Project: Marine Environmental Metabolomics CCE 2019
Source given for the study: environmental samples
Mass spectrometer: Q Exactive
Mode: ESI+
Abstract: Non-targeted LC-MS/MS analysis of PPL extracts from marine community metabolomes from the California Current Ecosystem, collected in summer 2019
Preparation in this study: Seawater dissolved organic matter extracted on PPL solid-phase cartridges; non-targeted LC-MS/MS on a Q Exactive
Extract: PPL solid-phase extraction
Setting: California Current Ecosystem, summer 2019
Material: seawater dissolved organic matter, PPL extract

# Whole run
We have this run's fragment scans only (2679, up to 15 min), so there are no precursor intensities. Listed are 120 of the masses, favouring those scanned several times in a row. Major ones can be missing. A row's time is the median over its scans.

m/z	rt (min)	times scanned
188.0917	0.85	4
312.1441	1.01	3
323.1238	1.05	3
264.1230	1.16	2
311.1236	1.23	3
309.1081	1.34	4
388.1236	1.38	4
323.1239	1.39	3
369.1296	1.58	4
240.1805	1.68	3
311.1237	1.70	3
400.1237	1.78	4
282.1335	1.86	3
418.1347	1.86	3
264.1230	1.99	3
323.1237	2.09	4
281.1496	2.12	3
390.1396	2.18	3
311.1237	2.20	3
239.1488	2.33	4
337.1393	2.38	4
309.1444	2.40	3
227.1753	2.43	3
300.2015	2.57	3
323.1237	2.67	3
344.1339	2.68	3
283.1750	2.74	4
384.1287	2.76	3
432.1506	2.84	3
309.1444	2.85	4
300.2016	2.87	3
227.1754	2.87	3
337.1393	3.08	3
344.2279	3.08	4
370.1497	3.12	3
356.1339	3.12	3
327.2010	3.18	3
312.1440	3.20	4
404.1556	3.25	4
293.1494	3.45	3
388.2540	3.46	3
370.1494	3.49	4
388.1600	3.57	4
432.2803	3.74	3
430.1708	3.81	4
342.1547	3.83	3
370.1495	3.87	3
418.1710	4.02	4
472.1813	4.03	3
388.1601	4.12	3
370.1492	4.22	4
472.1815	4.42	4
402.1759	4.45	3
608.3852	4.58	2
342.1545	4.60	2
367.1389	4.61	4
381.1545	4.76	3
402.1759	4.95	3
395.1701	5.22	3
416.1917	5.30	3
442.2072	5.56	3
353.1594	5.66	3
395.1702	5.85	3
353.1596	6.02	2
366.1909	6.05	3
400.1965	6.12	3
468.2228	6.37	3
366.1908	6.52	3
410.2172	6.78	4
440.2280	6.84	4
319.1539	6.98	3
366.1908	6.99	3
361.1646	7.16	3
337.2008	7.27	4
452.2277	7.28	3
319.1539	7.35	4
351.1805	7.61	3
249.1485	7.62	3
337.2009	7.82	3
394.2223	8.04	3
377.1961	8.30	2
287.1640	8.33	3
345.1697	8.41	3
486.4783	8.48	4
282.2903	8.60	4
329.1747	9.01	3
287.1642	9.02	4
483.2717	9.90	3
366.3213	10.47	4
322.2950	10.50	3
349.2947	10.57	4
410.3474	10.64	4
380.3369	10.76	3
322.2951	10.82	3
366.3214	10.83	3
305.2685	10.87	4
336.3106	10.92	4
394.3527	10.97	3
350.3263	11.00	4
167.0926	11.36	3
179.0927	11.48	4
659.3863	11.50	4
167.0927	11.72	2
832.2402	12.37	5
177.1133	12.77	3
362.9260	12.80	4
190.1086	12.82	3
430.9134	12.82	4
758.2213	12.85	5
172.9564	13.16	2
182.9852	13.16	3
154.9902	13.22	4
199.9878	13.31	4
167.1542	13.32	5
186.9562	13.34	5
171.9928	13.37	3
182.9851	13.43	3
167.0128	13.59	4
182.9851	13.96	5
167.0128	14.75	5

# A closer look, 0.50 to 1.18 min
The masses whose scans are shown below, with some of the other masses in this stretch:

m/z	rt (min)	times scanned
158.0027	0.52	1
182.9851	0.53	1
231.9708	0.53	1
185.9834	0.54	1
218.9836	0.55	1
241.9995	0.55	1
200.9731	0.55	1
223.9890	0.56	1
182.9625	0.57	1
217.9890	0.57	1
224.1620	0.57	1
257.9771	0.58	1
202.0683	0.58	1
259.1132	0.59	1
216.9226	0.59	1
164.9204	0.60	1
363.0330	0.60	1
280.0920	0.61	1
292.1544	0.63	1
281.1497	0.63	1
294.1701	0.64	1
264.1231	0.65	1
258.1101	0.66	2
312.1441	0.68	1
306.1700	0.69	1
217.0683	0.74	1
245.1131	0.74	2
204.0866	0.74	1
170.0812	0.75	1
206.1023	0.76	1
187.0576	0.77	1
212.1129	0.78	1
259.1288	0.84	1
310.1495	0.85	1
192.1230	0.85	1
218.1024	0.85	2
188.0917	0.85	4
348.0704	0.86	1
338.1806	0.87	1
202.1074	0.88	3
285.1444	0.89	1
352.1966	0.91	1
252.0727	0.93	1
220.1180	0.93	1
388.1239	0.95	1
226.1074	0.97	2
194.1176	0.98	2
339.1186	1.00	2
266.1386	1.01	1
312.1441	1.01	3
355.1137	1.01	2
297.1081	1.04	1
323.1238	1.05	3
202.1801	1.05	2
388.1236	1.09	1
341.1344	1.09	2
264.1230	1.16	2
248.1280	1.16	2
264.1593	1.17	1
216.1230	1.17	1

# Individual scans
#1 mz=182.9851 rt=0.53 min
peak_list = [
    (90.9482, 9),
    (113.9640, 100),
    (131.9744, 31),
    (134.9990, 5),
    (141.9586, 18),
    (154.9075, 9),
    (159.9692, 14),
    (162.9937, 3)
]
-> Reads as inorganic or metal-containing ion. (p = 0.80)

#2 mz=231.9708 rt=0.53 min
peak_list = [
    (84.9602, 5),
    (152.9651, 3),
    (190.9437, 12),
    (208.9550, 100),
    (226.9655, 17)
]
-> Reads as inorganic or metal-containing ion. (p = 0.80)

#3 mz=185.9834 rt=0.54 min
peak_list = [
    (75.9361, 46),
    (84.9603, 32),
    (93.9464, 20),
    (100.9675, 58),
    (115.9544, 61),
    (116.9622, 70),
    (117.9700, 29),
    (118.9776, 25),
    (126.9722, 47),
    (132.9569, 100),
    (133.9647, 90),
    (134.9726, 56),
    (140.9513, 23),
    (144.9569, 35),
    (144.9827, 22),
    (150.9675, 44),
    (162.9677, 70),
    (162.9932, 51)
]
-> Reads as inorganic or metal-containing ion. (p = 0.80)

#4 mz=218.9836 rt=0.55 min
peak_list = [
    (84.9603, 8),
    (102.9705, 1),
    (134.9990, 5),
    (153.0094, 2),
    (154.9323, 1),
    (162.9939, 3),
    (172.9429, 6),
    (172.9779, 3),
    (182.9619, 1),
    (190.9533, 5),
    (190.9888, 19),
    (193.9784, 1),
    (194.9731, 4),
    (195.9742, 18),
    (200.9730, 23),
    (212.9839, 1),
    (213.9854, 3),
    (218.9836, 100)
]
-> Reads as inorganic or metal-containing ion. (p = 0.80)

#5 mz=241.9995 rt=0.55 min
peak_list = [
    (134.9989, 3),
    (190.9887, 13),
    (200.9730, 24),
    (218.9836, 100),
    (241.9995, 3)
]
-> Reads as inorganic or metal-containing ion. (p = 0.80)

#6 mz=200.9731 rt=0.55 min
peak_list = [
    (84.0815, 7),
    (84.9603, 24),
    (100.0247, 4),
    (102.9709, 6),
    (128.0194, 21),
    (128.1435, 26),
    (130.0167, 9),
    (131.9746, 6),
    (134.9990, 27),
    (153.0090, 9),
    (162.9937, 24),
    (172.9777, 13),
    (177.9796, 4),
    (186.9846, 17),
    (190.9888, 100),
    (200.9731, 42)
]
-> Reads as calcium adduct ion (CaC8H3NO3+). A better scan would help confirm this. (p = 0.91)

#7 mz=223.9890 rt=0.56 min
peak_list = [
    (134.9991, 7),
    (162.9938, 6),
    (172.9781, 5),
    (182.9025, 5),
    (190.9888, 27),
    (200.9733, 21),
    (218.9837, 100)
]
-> Reads as metal adduct ion. (p = 0.58)

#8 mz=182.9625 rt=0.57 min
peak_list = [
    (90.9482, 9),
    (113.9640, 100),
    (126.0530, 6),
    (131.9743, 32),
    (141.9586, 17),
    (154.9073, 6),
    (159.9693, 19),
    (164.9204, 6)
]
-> Reads as inorganic or metal-containing ion. (p = 0.80)

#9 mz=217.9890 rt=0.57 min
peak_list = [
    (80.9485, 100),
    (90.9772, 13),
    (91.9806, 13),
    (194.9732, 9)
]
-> Reads as inorganic or metal-containing ion. (p = 0.80)

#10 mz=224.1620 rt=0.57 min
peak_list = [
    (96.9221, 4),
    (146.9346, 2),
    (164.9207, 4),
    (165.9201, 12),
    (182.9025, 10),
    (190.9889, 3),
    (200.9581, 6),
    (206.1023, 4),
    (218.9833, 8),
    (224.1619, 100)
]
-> The ion is C11H23NNaO2+. Another ion of the same compound would help confirm this.

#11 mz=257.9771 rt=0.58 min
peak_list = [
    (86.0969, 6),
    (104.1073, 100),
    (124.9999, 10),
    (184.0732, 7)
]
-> Reads as inorganic or metal-containing ion. A better scan would help confirm this. (p = 0.78)

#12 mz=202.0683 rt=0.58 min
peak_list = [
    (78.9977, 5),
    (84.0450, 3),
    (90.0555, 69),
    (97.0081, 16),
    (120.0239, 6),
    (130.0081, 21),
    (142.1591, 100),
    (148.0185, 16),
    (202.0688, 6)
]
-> The ion is C6H13NNaO5+. A better scan would help confirm this.

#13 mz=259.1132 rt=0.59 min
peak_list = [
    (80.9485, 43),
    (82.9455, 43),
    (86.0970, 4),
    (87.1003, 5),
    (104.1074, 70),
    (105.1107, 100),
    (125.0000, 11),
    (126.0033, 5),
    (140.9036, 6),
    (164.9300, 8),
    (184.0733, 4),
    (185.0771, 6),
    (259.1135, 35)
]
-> Tentative composition C8H21NO6P+. What was isolated is the M+1 isotope of that ion.

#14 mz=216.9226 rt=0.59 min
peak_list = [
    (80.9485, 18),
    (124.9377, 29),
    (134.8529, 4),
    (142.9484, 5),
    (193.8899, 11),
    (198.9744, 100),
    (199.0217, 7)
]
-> Reads as inorganic or metal-containing ion. A better scan would help confirm this. (p = 0.78)

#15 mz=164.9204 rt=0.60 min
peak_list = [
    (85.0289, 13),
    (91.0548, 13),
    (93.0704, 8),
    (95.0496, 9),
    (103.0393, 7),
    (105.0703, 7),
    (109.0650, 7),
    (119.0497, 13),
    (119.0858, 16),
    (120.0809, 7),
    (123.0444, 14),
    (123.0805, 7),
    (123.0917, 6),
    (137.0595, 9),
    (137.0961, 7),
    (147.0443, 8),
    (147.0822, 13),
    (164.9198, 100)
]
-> Unknown.

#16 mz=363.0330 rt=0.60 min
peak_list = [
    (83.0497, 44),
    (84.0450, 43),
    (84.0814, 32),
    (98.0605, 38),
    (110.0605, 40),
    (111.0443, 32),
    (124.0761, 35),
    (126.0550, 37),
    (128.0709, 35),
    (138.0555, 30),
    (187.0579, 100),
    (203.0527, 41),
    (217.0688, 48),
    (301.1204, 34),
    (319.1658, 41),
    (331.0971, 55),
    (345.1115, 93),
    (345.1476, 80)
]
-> Small ions: 138.0555 C7H8NO2+, 128.0709 C6H10NO2+, 126.0550 C6H8NO2+, 124.0761 C7H10NO+, 111.0443 C6H7O2+, 110.0605 C6H8NO+, 98.0605 C5H8NO+, 84.0814 C5H10N+, 84.0450 C4H6NO+, 83.0497 C5H7O+. Possible markers: 84.0814 (lysine or pipecolate immonium), 84.0450 (glutamate or glutamine fragment).

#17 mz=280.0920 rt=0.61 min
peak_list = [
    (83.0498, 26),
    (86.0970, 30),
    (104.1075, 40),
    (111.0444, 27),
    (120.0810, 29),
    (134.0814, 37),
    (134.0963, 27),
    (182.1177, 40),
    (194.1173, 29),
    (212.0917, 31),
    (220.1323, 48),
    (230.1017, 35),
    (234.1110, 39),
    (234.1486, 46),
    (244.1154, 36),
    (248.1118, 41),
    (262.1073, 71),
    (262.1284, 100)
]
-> The ion is C8H20NNaO6P+. A better scan would help confirm this.

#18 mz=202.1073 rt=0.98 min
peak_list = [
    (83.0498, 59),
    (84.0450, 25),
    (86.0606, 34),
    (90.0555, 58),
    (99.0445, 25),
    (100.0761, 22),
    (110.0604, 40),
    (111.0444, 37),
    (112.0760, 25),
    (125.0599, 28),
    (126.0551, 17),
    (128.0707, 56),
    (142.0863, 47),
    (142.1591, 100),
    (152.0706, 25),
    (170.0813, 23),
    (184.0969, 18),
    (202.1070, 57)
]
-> The ion is C9H16NO4+. (p = 1.00).
Fragment ions:
  83.0498 C5H7O+
  84.0450 C4H6NO+
  86.0606 C4H8NO+
  90.0555 C3H8NO2+
  99.0445 C5H7O2+
  100.0761 C5H10NO+
  110.0604 C6H8NO+ (loss of C3H8O3)
  111.0444 C6H7O2+ (loss of C3H9NO2)
  112.0760 C6H10NO+ (loss of C3H6O3)
  125.0599 C7H9O2+ (loss of C2H7NO2)
  126.0551 C6H8NO2+ (loss of C3H8O2)
  128.0707 C6H10NO2+ (loss of C3H6O2)
  142.0863 C7H12NO2+ (loss of C2H4O2)
  152.0706 C8H10NO2+
  170.0813 C8H12NO3+ (loss of CH4O)
  184.0969 C9H14NO3+ (loss of H2O)
  202.1070 C9H16NO4+ precursor

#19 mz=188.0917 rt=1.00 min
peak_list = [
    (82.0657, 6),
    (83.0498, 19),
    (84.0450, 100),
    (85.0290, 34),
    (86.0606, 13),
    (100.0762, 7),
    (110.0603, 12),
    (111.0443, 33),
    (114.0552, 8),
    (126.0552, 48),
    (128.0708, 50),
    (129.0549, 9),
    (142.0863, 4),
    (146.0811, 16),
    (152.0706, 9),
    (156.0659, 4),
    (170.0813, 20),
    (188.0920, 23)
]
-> The ion is C8H14NO4+. (p = 1.00).
Fragment ions:
  82.0657 C5H8N+
  83.0498 C5H7O+
  84.0450 C4H6NO+
  85.0290 C4H5O2+
  86.0606 C4H8NO+
  100.0762 C5H10NO+ (loss of C3H4O3)
  110.0603 C6H8NO+ (loss of C2H6O3)
  111.0443 C6H7O2+ (loss of C2H7NO2)
  114.0552 C5H8NO2+ (loss of C3H6O2)
  126.0552 C6H8NO2+ (loss of C2H6O2)
  128.0708 C6H10NO2+ (loss of C2H4O2)
  129.0549 C6H9O3+ (loss of C2H5NO)
  146.0811 C6H12NO3+ (loss of C2H2O)
  152.0706 C8H10NO2+ (loss of 2 H2O)
  156.0659 C7H10NO3+ (loss of CH4O)
  170.0813 C8H12NO3+ (loss of H2O)
  188.0920 C8H14NO4+ precursor

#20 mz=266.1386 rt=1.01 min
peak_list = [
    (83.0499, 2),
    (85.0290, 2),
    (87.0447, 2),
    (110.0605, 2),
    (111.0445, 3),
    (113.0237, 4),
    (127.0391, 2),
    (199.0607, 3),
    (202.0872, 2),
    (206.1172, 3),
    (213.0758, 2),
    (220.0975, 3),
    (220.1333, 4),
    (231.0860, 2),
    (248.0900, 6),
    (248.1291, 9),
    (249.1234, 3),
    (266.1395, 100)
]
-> The ion is C14H20NO4+. (p = 1.00).
Fragment ions:
  83.0499 C5H7O+
  85.0290 C4H5O2+
  87.0447 C4H7O2+
  110.0605 C6H8NO+
  111.0445 C6H7O2+
  113.0237 C5H5O3+
  127.0391 C6H7O3+
  202.0872 C12H12NO2+
  220.0975 C12H14NO3+ (loss of C2H6O)
  220.1333 C13H18NO2+ (loss of CH2O2)
  248.1291 C14H18NO3+ (loss of H2O)
  266.1395 C14H20NO4+ precursor

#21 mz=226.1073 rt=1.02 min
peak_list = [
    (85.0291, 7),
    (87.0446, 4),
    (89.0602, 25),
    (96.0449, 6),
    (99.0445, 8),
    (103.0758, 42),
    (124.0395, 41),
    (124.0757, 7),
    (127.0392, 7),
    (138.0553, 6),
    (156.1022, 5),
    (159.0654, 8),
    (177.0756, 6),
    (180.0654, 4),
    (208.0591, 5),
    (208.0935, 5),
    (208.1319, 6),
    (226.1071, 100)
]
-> The ion is C11H16NO4+. (p = 0.99).
Fragment ions:
  85.0291 C4H5O2+
  87.0446 C4H7O2+
  89.0602 C4H9O2+
  96.0449 C5H6NO+
  99.0445 C5H7O2+
  103.0758 C5H11O2+
  124.0395 C6H6NO2+
  124.0757 C7H10NO+
  127.0392 C6H7O3+ (loss of C5H9NO)
  138.0553 C7H8NO2+ (loss of C4H8O2)
  156.1022 C8H14NO2+ (loss of C3H2O2)
  159.0654 C7H11O4+ (loss of C4H5N)
  180.0654 C9H10NO3+ (loss of C2H6O)
  226.1071 C11H16NO4+ precursor

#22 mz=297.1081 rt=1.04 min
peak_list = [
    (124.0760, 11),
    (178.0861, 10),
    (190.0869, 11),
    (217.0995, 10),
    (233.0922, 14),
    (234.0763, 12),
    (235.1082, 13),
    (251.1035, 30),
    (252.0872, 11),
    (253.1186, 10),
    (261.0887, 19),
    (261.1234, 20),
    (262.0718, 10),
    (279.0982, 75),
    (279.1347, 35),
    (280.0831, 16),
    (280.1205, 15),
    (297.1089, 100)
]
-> The ion is C13H17N2O6+. (p = 1.00).
Fragment ions:
  124.0760 C7H10NO+
  178.0861 C10H12NO2+
  190.0869 C11H12NO2+
  233.0922 C12H13N2O3+ (loss of CH2O2 + H2O)
  234.0763 C12H12NO4+ (loss of CH5NO2)
  235.1082 C12H15N2O3+ (loss of CH2O3)
  251.1035 C12H15N2O4+ (loss of CH2O2)
  252.0872 C12H14NO5+ (loss of CH3NO)
  253.1186 C12H17N2O4+ (loss of CO2)
  261.0887 C13H13N2O4+ (loss of 2 H2O)
  262.0718 C13H12NO5+ (loss of H2O + NH3)
  279.0982 C13H15N2O5+ (loss of H2O)
  280.0831 C13H14NO6+ (loss of NH3)
  297.1089 C13H17N2O6+ precursor

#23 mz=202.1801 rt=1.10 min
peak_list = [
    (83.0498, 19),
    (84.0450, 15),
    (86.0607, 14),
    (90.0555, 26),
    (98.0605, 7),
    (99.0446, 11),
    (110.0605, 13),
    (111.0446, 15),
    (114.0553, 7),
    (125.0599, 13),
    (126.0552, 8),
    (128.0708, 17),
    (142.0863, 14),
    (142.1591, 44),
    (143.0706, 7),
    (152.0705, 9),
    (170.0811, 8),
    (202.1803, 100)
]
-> Ion C11H24NO2+, likely [M+H]+ of C11H23NO2; structure open. (p = 0.99).
Candidates for C11H23NO2 [M+H]+, with the chance of each:
  CCCCCC(CC)NC(C)C(=O)O: 16%
  other: 84%
Fragment ions:
  83.0498 C5H7O+
  84.0450 C4H6NO+
  86.0607 C4H8NO+
  90.0555 C3H8NO2+
  98.0605 C5H8NO+
  99.0446 C5H7O2+
  142.1591 C9H20N+ (loss of C2H4O2)
  202.1803 C11H24NO2+ precursor

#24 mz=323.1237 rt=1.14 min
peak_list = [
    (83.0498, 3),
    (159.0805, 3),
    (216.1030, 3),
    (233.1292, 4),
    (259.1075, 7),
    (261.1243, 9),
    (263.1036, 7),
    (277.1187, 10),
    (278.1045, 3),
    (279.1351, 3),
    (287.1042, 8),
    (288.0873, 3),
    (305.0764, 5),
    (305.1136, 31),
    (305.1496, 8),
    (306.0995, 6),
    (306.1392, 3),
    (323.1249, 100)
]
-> The ion is C15H19N2O6+. (p = 0.99).
Fragment ions:
  83.0498 C5H7O+
  159.0805 C11H11O+
  216.1030 C13H14NO2+
  233.1292 C13H17N2O2+ (loss of C2H2O4)
  261.1243 C14H17N2O3+ (loss of CH2O3)
  263.1036 C13H15N2O4+ (loss of C2H4O2)
  277.1187 C14H17N2O4+ (loss of CH2O2)
  279.1351 C14H19N2O4+ (loss of CO2)
  287.1042 C15H15N2O4+ (loss of 2 H2O)
  288.0873 C15H14NO5+ (loss of H2O + NH3)
  305.1136 C15H17N2O5+ (loss of H2O)
  323.1249 C15H19N2O6+ precursor

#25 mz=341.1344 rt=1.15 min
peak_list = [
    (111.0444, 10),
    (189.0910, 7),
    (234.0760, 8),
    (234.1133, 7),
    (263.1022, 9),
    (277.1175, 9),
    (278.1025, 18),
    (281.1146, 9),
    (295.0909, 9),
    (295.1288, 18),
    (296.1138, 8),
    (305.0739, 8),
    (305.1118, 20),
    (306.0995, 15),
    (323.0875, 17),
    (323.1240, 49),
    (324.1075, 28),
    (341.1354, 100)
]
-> The ion is C15H21N2O7+. (p = 0.99).
Fragment ions:
  111.0444 C6H7O2+
  189.0910 C12H13O2+
  234.0760 C12H12NO4+
  234.1133 C13H16NO3+
  278.1025 C14H16NO5+ (loss of CH5NO2)
  281.1146 C13H17N2O5+ (loss of C2H4O2)
  296.1138 C14H18NO6+ (loss of CH3NO)
  323.1240 C15H19N2O6+ (loss of H2O)
  341.1354 C15H21N2O7+ precursor

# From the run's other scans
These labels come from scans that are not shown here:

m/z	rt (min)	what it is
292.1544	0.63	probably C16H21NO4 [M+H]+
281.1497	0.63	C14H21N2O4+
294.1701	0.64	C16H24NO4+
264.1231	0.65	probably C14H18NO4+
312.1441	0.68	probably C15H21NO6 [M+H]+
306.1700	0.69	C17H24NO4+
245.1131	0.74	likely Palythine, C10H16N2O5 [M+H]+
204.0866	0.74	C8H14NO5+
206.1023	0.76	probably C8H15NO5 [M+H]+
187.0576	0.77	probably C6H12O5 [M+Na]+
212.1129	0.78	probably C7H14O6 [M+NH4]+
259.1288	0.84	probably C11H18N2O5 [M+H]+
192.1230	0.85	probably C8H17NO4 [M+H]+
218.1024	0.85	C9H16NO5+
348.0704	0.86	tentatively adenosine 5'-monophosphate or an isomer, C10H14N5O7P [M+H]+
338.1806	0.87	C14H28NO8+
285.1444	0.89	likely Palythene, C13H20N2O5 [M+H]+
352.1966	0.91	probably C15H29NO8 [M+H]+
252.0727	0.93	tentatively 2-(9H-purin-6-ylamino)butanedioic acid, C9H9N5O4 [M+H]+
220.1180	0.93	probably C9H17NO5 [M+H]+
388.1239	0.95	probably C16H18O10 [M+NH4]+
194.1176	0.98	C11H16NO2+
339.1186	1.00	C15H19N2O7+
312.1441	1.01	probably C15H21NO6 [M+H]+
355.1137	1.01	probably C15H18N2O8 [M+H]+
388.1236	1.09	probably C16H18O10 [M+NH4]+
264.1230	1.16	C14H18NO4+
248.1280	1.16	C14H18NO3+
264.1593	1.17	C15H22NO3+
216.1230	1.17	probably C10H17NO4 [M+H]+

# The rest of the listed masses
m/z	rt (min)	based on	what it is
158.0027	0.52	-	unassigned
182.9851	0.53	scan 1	probably an inorganic or metal-containing ion
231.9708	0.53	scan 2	probably an inorganic or metal-containing ion
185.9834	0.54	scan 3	probably an inorganic or metal-containing ion
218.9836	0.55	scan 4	probably an inorganic or metal-containing ion
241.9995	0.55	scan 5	probably an inorganic or metal-containing ion
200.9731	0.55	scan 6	probably a calcium adduct ion
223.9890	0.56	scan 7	probably a metal adduct ion
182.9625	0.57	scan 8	probably an inorganic or metal-containing ion
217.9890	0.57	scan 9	probably an inorganic or metal-containing ion
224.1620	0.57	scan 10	probably C11H23NNaO2+
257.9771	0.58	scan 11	probably an inorganic or metal-containing ion
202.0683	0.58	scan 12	probably C6H13NNaO5+
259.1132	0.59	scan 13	perhaps an isotope peak of C8H21NO6P+
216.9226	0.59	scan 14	probably an inorganic or metal-containing ion
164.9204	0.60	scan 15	unassigned
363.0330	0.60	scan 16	unassigned
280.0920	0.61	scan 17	probably C8H20NNaO6P+
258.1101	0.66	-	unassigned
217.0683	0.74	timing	probably [M+Na]+ of the molecule that gives 212.1129 (C7H14O6)
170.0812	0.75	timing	probably [M+H-2H2O]+ of the molecule that gives 206.1023 (C8H15NO5)
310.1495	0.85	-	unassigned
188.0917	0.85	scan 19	C8H14NO4+
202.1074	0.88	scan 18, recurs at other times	C9H16NO4+ (perhaps background, or a peak's tail)
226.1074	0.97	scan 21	C11H16NO4+
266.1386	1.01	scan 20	C14H20NO4+
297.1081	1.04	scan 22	C13H17N2O6+
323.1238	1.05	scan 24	C15H19N2O6+
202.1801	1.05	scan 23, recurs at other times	probably C11H23NO2 [M+H]+ (perhaps background, or a peak's tail)
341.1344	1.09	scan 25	C15H21N2O7+

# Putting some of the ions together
- At 0.76 min, 2 masses probably come from one molecule, C8H15NO5: 206.1023 [M+H]+ and 170.0812 [M+H-2H2O]+.
- At 0.78 min, 2 masses probably come from one molecule, C7H14O6: 212.1129 [M+NH4]+ and 217.0683 [M+Na]+.